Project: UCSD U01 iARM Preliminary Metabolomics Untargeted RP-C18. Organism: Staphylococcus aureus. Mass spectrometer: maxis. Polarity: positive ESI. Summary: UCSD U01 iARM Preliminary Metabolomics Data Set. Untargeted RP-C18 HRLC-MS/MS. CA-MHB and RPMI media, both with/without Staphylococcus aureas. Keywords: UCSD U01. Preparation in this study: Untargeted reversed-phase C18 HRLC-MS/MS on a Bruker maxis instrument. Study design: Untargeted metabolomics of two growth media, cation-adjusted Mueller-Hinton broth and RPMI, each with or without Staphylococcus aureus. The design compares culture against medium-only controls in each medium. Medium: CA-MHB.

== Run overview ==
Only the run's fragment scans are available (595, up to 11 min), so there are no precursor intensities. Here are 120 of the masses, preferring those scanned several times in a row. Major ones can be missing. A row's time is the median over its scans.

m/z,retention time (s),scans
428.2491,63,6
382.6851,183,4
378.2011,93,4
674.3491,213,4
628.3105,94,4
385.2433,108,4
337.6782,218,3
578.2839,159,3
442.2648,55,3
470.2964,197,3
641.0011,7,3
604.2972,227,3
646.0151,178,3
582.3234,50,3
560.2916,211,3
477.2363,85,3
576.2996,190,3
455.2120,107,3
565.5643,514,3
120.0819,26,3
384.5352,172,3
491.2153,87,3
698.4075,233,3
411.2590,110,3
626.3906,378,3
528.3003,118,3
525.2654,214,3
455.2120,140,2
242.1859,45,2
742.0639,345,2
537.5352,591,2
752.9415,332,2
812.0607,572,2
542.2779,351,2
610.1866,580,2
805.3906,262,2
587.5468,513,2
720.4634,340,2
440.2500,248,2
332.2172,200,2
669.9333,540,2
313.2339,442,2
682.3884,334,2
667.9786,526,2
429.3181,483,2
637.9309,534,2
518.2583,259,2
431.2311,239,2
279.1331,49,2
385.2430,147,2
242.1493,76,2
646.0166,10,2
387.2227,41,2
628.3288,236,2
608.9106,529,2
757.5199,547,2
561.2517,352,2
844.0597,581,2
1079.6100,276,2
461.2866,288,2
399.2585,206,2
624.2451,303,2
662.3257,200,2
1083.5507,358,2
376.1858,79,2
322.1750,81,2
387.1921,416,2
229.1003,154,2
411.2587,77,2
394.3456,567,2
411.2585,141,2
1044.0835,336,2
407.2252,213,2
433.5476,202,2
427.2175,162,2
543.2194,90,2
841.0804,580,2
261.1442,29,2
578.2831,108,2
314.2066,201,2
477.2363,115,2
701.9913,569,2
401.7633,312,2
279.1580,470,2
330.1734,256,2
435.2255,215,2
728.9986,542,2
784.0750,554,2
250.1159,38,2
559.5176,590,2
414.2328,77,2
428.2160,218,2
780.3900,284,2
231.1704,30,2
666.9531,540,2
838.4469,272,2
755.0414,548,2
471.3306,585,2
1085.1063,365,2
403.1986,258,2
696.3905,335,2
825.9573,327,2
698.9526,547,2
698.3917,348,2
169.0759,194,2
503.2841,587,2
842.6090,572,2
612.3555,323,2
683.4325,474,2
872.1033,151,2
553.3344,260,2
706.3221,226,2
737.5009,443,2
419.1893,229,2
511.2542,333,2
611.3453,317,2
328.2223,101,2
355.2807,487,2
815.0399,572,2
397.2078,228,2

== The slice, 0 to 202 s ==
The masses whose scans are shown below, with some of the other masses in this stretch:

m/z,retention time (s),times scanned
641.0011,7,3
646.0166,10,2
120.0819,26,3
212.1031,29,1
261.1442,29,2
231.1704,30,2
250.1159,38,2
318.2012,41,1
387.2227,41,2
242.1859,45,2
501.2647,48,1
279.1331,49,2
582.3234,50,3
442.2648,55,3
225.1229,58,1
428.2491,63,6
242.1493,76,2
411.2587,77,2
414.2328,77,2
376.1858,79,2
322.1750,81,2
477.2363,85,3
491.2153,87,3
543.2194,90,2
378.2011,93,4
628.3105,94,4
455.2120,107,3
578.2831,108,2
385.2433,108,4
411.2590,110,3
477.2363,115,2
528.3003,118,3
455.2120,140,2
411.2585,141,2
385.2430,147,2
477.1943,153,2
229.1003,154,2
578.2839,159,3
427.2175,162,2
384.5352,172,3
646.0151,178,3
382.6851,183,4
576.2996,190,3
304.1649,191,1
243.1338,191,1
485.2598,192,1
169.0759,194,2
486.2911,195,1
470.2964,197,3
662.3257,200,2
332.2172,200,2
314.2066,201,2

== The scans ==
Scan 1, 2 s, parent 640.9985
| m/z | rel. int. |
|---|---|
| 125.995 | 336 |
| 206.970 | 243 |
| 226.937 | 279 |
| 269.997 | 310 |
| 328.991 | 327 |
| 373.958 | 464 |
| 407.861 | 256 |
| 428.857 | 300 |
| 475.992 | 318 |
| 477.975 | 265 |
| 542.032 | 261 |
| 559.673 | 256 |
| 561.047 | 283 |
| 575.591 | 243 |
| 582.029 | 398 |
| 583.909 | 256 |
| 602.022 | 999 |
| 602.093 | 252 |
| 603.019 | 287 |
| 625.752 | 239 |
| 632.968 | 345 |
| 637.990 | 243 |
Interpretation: Precursor loses SO3 to 561.047.

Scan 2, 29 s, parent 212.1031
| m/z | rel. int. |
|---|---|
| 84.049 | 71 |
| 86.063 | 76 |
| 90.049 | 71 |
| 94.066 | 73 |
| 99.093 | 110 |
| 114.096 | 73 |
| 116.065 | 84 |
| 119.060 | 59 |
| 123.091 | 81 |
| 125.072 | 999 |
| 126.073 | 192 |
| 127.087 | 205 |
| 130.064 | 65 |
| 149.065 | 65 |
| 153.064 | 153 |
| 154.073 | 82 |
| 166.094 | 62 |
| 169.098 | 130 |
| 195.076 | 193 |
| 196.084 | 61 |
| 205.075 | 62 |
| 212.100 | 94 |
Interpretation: Likely formula C9H13N3O3 ([M+H]+, ion C9H14N3O3+). Confidence 0.75.
Peak formulas, by exact mass:
- 94.066 C6H8N+
- 99.093 C5H11N2+
- 119.060 C7H7N2+ (loss of C2H7NO3)
- 123.091 C7H11N2+ (loss of C2H3NO3)
- 125.072 C6H9N2O+ (loss of C3H5NO2)
- 127.087 C6H11N2O+ (loss of C3H3NO2)
- 169.098 C8H13N2O2+ (loss of HNCO)
- 195.076 C9H11N2O3+ (loss of NH3)

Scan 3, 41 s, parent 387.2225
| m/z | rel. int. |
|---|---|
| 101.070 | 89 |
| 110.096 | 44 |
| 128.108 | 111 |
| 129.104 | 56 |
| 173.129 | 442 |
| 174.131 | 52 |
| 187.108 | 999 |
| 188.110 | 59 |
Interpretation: Likely formula C17H30N4O6 ([M+H]+, ion C17H31N4O6+). Confidence 0.94.
Peak formulas, by exact mass:
- 101.070 C4H9N2O+
- 110.096 C7H12N+
- 128.108 C7H14NO+
- 129.104 C6H13N2O+
- 173.129 C8H17N2O2+
- 187.108 C8H15N2O3+

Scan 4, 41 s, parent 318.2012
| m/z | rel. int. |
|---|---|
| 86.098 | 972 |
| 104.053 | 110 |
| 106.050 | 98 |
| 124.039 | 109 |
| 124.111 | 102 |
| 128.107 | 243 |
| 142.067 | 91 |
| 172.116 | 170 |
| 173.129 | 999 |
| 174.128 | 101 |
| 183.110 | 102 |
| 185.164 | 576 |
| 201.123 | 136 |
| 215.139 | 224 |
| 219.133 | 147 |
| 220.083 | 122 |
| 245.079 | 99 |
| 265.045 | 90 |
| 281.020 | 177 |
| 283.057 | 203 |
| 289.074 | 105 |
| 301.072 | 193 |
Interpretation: Tentative formulas, best first: C14H28N3O5+ 0.10. By mass alone: 106.050 C3H8NO3+, 86.098 C5H12N+. Possible markers: 86.098 (leucine or isoleucine immonium).

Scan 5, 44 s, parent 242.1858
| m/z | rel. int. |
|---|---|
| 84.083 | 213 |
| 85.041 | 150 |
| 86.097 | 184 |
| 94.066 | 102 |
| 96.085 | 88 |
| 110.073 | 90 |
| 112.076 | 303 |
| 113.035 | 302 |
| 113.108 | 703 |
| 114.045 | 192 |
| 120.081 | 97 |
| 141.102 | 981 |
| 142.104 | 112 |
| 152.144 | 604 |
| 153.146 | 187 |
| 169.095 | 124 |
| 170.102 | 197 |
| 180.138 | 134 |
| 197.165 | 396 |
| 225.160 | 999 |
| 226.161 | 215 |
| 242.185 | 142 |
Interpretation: Likely formula C12H23N3O2 ([M+H]+, ion C12H24N3O2+). Confidence 0.82.
Ranked candidates for C12H23N3O2 [M+H]+:
- 3-(4-aminobutyl)-6-(2-methylpropyl)piperazine-2,5-dione, CC(C)CC1NC(=O)C(CCCCN)NC1=O, p=0.25
- 3-(4-aminobutyl)-6-[(2S)-butan-2-yl]piperazine-2,5-dione, CCC(C)C1NC(=O)C(CCCCN)NC1=O (in silico), p=0.06
- something else, p=0.69
Peak formulas, by exact mass:
- 84.083 C5H10N+
- 85.041 C3H5N2O+
- 86.097 C5H12N+
- 94.066 C6H8N+
- 112.076 C6H10NO+
- 113.035 C4H5N2O2+
- 113.108 C6H13N2+
- 120.081 C8H10N+
- 141.102 C7H13N2O+
- 152.144 C10H18N+ (loss of C2H6N2O2)
- 180.138 C11H18NO+ (loss of CH6N2O)
- 197.165 C11H21N2O+ (loss of CH3NO)
- 225.160 C12H21N2O2+ (loss of NH3)
- 242.185 C12H24N3O2+ precursor

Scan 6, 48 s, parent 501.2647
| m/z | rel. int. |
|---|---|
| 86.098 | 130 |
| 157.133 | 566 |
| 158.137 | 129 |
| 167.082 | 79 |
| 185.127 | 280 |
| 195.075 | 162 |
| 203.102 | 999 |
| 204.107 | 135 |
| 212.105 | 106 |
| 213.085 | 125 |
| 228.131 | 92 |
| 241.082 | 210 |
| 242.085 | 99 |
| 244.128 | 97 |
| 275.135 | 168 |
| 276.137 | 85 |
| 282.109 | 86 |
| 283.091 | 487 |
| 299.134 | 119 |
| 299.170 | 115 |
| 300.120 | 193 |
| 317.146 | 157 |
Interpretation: Likely formula C21H36N6O8 ([M+H]+, ion C21H37N6O8+). Confidence 0.96.
Ranked candidates for C21H36N6O8 [M+H]+:
- CC(C)CC(NC(=O)C(C)N)C(=O)NC(CC(N)=O)C(=O)N1CCCC1C(=O)NC(CO)C(=O)O (in silico), p=0.07
- CCC(C)C(NC(=O)C(C)N)C(=O)NC(CC(N)=O)C(=O)N1CCCC1C(=O)NC(CO)C(=O)O (in silico), p=0.04
- something else, p=0.89
Peak formulas, by exact mass:
- 86.098 C5H12N+
- 157.133 C8H17N2O+
- 167.082 C8H11N2O2+
- 203.102 C8H15N2O4+
- 212.105 C9H14N3O3+
- 213.085 C4H13N4O6+
- 228.131 C5H18N5O5+

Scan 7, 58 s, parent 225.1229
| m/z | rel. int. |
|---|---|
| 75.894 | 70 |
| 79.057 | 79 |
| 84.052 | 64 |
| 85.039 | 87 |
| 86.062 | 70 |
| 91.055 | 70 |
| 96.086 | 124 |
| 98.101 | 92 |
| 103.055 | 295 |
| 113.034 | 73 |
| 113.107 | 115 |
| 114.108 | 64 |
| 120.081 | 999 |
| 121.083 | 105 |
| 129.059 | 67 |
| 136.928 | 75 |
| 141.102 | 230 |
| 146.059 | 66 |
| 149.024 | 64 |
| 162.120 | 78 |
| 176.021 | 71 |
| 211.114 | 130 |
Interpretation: Composition C11H17N2O3+; not identified further. Confidence 0.97.
Ranked candidates for C11H13NO3 [M+NH4]+:
- N-acetylphenylalanine, CC(=O)NC(Cc1ccccc1)C(=O)O, p=0.11
- something else, p=0.89
Peak formulas, by exact mass:
- 85.039 C3H5N2O+
- 86.062 C4H8NO+
- 91.055 C7H7+
- 103.055 C8H7+
- 113.034 C4H5N2O2+
- 113.107 C6H13N2+
- 120.081 C8H10N+
- 141.102 C7H13N2O+ (loss of C4H4O2)
- 146.059 C9H8NO+

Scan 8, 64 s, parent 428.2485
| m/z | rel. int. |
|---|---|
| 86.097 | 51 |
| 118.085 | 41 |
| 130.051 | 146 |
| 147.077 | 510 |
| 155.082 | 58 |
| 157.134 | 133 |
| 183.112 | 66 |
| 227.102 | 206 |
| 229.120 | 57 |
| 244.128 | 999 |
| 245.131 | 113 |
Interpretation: Likely formula C19H33N5O6 ([M+H]+, ion C19H34N5O6+). Confidence 0.96.
Ranked candidates for C19H33N5O6 [M+H]+:
- CCC(C)C(NC(=O)C(C)N)C(=O)N1CCCC1C(=O)NC(CCC(N)=O)C(=O)O (in silico), p=0.14
- CC(C)CC(NC(=O)C(C)N)C(=O)N1CCCC1C(=O)NC(CCC(N)=O)C(=O)O (in silico), p=0.09
- something else, p=0.77
Peak formulas, by exact mass:
- 86.097 C5H12N+
- 130.051 C5H8NO3+
- 147.077 C5H11N2O3+
- 155.082 C7H11N2O2+
- 157.134 C8H17N2O+
- 229.120 C10H17N2O4+

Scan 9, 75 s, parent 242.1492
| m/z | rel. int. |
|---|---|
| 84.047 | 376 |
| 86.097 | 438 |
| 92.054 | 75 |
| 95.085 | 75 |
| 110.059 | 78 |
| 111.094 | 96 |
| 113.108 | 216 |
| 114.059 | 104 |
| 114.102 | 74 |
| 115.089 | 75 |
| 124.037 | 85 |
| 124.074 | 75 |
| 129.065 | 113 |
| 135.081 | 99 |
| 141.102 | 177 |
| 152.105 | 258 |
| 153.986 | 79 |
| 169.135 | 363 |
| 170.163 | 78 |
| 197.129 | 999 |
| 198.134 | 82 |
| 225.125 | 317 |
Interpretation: Likely formula C11H19N3O3 ([M+H]+, ion C11H20N3O3+). Confidence 0.90.
Ranked candidates for C11H19N3O3 [M+H]+:
- CC(C)CC1NC(=O)C(CCC(N)=O)NC1=O, p=0.51
- 3-(5-butan-2-yl-3,6-dioxopiperazin-2-yl)propanamide, CCC(C)C1NC(=O)C(CCC(N)=O)NC1=O (in silico), p=0.04
- something else, p=0.45
Peak formulas, by exact mass:
- 86.097 C5H12N+
- 95.085 C7H11+
- 110.059 C6H8NO+
- 113.108 C6H13N2+
- 114.102 C5H12N3+
- 124.074 C7H10NO+
- 129.065 C5H9N2O2+
- 135.081 C9H11O+
- 141.102 C7H13N2O+
- 152.105 C4H14N3O3+ (loss of C7H6)
- 169.135 C9H17N2O+ (loss of C2H3NO2)
- 197.129 C10H17N2O2+ (loss of CH3NO)
- 225.125 C11H17N2O3+ (loss of NH3)

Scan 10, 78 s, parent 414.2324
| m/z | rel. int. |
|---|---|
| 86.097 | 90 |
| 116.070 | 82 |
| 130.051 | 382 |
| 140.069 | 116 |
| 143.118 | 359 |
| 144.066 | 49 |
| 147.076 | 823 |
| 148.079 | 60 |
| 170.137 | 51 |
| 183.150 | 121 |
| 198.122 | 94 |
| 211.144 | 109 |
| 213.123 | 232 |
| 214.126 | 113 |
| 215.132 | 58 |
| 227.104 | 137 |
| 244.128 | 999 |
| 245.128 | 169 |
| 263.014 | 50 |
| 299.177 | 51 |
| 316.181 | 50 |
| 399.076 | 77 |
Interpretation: Likely formula C18H31N5O6 ([M+H]+, ion C18H32N5O6+). Confidence 0.96.
Ranked candidates for C18H31N5O6 [M+H]+:
- CCC(C)C(NC(=O)CN)C(=O)N1CCCC1C(=O)NC(CCC(N)=O)C(=O)O (in silico), p=0.11
- CC(C)CC(NC(=O)CN)C(=O)N1CCCC1C(=O)NC(CCC(N)=O)C(=O)O (in silico), p=0.10
- something else, p=0.79
Peak formulas, by exact mass:
- 86.097 C5H12N+
- 116.070 C5H10NO2+
- 130.051 C5H8NO3+
- 143.118 C7H15N2O+
- 144.066 C6H10NO3+
- 183.150 C10H19N2O+
- 211.144 C11H19N2O2+
- 213.123 C10H17N2O3+
- 227.104 C10H15N2O4+
- 245.128 C9H17N4O4+
- 316.181 C16H22N5O2+

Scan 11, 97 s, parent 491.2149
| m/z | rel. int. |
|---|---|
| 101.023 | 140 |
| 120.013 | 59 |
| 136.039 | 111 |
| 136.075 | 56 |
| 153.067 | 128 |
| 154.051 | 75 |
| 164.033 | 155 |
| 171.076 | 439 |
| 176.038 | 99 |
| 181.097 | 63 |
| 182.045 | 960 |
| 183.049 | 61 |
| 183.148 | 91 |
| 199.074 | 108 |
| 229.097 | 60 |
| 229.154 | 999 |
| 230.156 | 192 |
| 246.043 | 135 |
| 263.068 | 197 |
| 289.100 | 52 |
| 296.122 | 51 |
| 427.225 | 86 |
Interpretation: Likely formula C20H34N4O8S ([M+H]+, ion C20H35N4O8S+). Confidence 0.95. Class: Polypeptides.
Peak formulas, by exact mass:
- 101.023 C4H5O3+
- 120.013 C3H6NO2S+
- 136.039 C7H6NO2+
- 153.067 C7H9N2O2+
- 154.051 C7H8NO3+
- 171.076 C7H11N2O3+
- 176.038 C6H10NO3S+
- 181.097 C9H13N2O2+
- 182.045 C8H8NO4+
- 183.148 C10H19N2O+
- 229.154 C11H21N2O3+

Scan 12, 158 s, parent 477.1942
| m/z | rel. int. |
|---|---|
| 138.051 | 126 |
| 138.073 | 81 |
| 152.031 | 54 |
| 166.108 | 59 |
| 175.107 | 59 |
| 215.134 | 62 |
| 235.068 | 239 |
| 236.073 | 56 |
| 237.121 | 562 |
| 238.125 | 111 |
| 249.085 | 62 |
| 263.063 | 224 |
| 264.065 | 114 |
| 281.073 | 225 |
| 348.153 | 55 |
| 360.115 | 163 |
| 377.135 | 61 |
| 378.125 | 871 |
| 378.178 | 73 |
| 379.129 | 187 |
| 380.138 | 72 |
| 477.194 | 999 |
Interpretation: Likely formula C20H30N4O8 ([M+Na]+, ion C20H30N4NaO8+). Confidence 0.92. Class: Polypeptides.
Ranked candidates for C20H30N4O8 [M+Na]+:
- CC(C)C(NC(=O)C1CCCN1C(=O)C(CCC(=O)O)NC(=O)C1CCC(=O)N1)C(=O)O (in silico), p=0.23
- something else, p=0.77
Peak formulas, by exact mass:
- 166.108 C6H16NO4+
- 175.107 C7H15N2O3+
- 264.065 C11H10N3O5+
- 348.153 C15H23N3NaO5+
- 360.115 C15H19N3NaO6+
- 378.125 C15H21N3NaO7+ (loss of C5H9NO)
- 380.138 C18H22NO8+ (loss of C2H8N3Na)
- 477.194 C20H30N4NaO8+ precursor

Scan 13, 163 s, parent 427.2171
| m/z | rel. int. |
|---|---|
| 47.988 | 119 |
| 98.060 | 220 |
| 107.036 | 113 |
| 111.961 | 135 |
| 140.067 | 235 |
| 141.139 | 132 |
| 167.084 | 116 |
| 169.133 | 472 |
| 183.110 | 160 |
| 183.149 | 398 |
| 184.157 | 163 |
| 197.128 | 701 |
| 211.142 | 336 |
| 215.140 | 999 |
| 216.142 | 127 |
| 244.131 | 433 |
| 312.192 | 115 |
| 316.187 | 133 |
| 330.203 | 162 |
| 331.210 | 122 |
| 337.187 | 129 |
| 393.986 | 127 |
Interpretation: Tentative composition C19H31N4O7+. This scan alone may not settle the call. Confidence 0.80.
Peak formulas, by exact mass:
- 98.060 C5H8NO+
- 141.139 C8H17N2+
- 167.084 C8H11N2O2+
- 169.133 C9H17N2O+
- 183.110 C4H15N4O4+
- 183.149 C10H19N2O+
- 197.128 C10H17N2O2+
- 211.142 C6H19N4O4+
- 215.140 C10H19N2O3+
- 244.131 C10H18N3O4+
- 312.192 C15H26N3O4+
- 316.187 C14H26N3O5+
- 330.203 C15H28N3O5+ (loss of C4H3NO2)
- 331.210 C17H31O6+ (loss of C2N4O)
- 337.187 C16H25N4O4+ (loss of C3H6O3)

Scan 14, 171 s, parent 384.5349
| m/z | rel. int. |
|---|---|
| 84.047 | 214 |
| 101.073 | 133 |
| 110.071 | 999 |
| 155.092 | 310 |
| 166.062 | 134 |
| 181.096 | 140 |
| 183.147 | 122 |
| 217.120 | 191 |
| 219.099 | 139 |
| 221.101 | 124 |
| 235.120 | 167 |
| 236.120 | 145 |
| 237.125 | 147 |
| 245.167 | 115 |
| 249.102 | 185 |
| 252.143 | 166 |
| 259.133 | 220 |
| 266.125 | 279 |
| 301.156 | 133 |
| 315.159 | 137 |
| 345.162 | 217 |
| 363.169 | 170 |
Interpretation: By mass alone: 101.073 C4H9N2O+.

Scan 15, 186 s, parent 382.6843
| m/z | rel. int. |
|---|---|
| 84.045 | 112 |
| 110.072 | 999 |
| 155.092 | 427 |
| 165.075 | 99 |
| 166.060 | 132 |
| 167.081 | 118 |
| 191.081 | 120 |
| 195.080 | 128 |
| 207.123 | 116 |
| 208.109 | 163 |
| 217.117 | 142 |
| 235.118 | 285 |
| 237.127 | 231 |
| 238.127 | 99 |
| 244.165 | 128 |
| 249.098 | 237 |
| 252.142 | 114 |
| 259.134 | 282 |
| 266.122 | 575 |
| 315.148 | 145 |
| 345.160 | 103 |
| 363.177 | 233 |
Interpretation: By mass alone: 84.045 C4H6NO+.

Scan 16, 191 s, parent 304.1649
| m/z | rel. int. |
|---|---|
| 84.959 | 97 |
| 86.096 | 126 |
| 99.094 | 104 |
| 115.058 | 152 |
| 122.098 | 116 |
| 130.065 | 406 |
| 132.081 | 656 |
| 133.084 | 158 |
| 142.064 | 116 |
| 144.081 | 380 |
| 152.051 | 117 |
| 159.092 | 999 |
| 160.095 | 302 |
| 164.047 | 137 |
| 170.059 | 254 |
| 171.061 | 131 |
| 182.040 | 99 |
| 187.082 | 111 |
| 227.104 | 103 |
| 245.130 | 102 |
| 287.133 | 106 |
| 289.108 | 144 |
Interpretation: Likely formula C16H21N3O3 ([M+H]+, ion C16H22N3O3+). This scan alone may not settle the call. Confidence 0.74.
Ranked candidates for C16H21N3O3 [M+H]+:
- tryptophylvaline, CC(C)C(NC(=O)C(N)Cc1c[nH]c2ccccc12)C(=O)O, p=0.15
- something else, p=0.85
Peak formulas, by exact mass:
- 86.096 C5H12N+
- 122.098 C8H12N+
- 130.065 C9H8N+
- 132.081 C9H10N+
- 142.064 C10H8N+
- 144.081 C10H10N+
- 152.051 C11H6N+
- 159.092 C10H11N2+
- 164.047 C7H6N3O2+
- 170.059 C11H8NO+
- 245.130 C14H17N2O2+ (loss of C2H5NO)

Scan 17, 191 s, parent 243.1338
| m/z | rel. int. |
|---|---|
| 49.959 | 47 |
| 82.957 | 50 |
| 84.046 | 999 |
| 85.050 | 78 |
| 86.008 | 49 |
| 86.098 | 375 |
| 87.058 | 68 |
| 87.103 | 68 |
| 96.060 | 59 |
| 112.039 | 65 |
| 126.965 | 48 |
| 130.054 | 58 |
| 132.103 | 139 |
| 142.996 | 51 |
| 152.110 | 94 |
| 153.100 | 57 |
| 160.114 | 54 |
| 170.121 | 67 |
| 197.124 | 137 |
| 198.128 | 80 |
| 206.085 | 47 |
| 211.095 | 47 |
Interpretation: Tentative composition C11H19N2O4+. This scan alone may not settle the call. Confidence 0.82.
Ranked candidates for C11H18N2O4 [M+H]+:
- Pyroglutamylleucine, CC(C)CC(NC(=O)C1CCC(=O)N1)C(=O)O, p=0.10
- something else, p=0.90
Peak formulas, by exact mass:
- 84.046 C4H6NO+
- 86.098 C5H12N+
- 112.039 C5H6NO2+
- 132.103 C6H14NO2+

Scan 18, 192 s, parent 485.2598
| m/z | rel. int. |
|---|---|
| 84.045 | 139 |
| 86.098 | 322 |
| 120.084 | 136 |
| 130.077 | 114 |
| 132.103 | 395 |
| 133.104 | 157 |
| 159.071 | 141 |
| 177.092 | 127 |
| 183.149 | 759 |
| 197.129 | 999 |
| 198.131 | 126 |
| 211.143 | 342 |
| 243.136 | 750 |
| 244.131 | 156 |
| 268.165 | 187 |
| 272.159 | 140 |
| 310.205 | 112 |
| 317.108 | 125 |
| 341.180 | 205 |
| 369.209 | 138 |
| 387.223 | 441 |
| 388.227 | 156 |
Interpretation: Tentative composition C22H37N4O8+. Another ion of the same compound would help confirm this. Confidence 0.61.
Peak formulas, by exact mass:
- 84.045 C4H6NO+
- 86.098 C5H12N+
- 132.103 C6H14NO2+
- 177.092 C11H13O2+
- 183.149 C10H19N2O+
- 197.129 C10H17N2O2+
- 244.131 C10H18N3O4+
- 268.165 C13H22N3O3+
- 272.159 C12H22N3O4+
- 310.205 C17H28NO4+
- 317.108 C11H17N4O7+
- 387.223 C17H31N4O6+ (loss of C5H6O2)

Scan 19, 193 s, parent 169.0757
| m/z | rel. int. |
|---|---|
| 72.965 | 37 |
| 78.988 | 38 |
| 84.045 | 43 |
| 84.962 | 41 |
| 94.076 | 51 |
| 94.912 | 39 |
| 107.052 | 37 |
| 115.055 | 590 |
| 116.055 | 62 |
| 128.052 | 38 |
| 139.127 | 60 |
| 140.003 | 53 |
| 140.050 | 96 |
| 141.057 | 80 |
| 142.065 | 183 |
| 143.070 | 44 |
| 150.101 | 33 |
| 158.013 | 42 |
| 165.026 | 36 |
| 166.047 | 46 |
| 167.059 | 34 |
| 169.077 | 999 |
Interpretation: Likely formula C11H8N2 ([M+H]+, ion C11H9N2+). Confidence 0.98. Class: Indoles and derivatives.
Ranked candidates for C11H8N2 [M+H]+:
- Carboline, c1ccc2c(c1)[nH]c1ncccc12, p=0.12
- Norharman, c1ccc2c(c1)[nH]c1cnccc12, p=0.07
- 6H-pyrrolo[2,3-f]quinoline, c1c[nH]c2ccc3ccnc3c2c1, p=0.03
- something else, p=0.78
Peak formulas, by exact mass:
- 115.055 C9H7+ (loss of C2H2N2)
- 128.052 C9H6N+ (loss of C2H3N)
- 140.050 C10H6N+ (loss of CH3N)
- 142.065 C10H8N+ (loss of HCN)
- 169.077 C11H9N2+ precursor

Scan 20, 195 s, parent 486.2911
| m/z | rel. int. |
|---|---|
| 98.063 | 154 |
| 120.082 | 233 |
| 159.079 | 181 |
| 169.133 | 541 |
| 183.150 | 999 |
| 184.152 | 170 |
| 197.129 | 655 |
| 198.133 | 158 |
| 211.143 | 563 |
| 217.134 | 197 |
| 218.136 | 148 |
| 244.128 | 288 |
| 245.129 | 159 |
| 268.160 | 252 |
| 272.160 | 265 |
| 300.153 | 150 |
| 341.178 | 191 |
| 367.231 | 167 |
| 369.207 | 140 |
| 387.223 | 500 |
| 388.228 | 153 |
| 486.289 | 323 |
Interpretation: Likely formula C22H39N5O7 ([M+H]+, ion C22H40N5O7+). Confidence 0.93. Class: Polypeptides.
Peak formulas, by exact mass:
- 120.082 C8H10N+
- 159.079 C6H11N2O3+
- 169.133 C9H17N2O+
- 183.150 C10H19N2O+
- 197.129 C10H17N2O2+
- 217.134 C13H17N2O+
- 245.129 C14H17N2O2+
- 268.160 C8H22N5O5+
- 387.223 C17H31N4O6+ (loss of C5H9NO)
- 486.289 C22H40N5O7+ precursor

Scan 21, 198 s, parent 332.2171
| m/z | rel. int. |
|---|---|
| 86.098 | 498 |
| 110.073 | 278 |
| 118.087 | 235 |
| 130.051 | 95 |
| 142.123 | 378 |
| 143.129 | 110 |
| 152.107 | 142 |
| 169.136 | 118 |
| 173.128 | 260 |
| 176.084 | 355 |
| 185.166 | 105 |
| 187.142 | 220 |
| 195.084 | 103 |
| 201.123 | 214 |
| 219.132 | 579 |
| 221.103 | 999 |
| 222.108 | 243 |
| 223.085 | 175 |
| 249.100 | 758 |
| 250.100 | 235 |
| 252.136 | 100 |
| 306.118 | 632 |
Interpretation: Likely formula C15H29N3O5 ([M+H]+, ion C15H30N3O5+). Confidence 0.96.
Peak formulas, by exact mass:
- 86.098 C5H12N+
- 110.073 C5H8N3+
- 118.087 C5H12NO2+
- 130.051 C5H8NO3+
- 142.123 C8H16NO+
- 152.107 C9H14NO+
- 173.128 C8H17N2O2+
- 185.166 C10H21N2O+
- 201.123 C9H17N2O3+
- 252.136 C12H18N3O3+

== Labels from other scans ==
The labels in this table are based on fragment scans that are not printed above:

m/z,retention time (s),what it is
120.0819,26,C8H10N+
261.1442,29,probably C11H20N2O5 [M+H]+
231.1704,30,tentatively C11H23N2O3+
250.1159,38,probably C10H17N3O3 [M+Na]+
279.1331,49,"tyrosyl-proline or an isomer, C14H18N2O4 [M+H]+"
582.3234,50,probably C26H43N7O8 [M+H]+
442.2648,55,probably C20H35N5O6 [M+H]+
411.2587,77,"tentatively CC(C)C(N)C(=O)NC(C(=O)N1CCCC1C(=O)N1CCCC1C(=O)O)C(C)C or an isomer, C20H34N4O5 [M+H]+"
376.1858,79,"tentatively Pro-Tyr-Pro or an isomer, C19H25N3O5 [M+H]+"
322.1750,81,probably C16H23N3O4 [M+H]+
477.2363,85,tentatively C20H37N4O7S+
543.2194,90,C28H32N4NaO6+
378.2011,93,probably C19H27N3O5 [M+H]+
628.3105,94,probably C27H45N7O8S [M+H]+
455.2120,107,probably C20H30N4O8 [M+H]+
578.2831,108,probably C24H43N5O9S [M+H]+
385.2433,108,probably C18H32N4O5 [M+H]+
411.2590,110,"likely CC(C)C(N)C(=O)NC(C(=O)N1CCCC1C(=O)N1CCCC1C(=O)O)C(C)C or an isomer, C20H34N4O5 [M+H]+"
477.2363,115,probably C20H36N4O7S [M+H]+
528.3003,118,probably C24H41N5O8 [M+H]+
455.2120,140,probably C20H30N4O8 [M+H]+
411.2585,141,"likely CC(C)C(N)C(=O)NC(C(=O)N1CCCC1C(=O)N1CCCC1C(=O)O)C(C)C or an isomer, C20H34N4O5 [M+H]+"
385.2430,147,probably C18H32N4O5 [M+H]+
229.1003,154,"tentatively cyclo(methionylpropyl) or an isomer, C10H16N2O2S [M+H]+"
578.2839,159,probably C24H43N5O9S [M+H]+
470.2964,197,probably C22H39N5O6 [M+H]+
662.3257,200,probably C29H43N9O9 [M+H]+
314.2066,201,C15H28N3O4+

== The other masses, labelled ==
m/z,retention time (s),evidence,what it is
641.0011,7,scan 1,unknown
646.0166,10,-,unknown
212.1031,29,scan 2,probably C9H13N3O3 [M+H]+
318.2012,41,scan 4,unknown
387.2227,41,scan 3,probably C17H30N4O6 [M+H]+
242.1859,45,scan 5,probably C12H23N3O2 [M+H]+
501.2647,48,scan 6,probably C21H36N6O8 [M+H]+
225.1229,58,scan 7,C11H17N2O3+
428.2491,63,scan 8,probably C19H33N5O6 [M+H]+
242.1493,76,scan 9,probably C11H19N3O3 [M+H]+
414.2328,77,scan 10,probably C18H31N5O6 [M+H]+
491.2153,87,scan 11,probably C20H34N4O8S [M+H]+
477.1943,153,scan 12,probably C20H30N4O8 [M+Na]+
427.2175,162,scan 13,tentatively C19H31N4O7+
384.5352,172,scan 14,unknown
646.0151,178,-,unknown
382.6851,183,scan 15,unknown
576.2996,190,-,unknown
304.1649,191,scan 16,probably C16H21N3O3 [M+H]+
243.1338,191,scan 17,tentatively C11H19N2O4+
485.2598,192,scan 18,tentatively C22H37N4O8+
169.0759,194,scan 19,probably C11H8N2 [M+H]+
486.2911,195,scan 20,probably C22H39N5O7 [M+H]+
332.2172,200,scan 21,probably C15H29N3O5 [M+H]+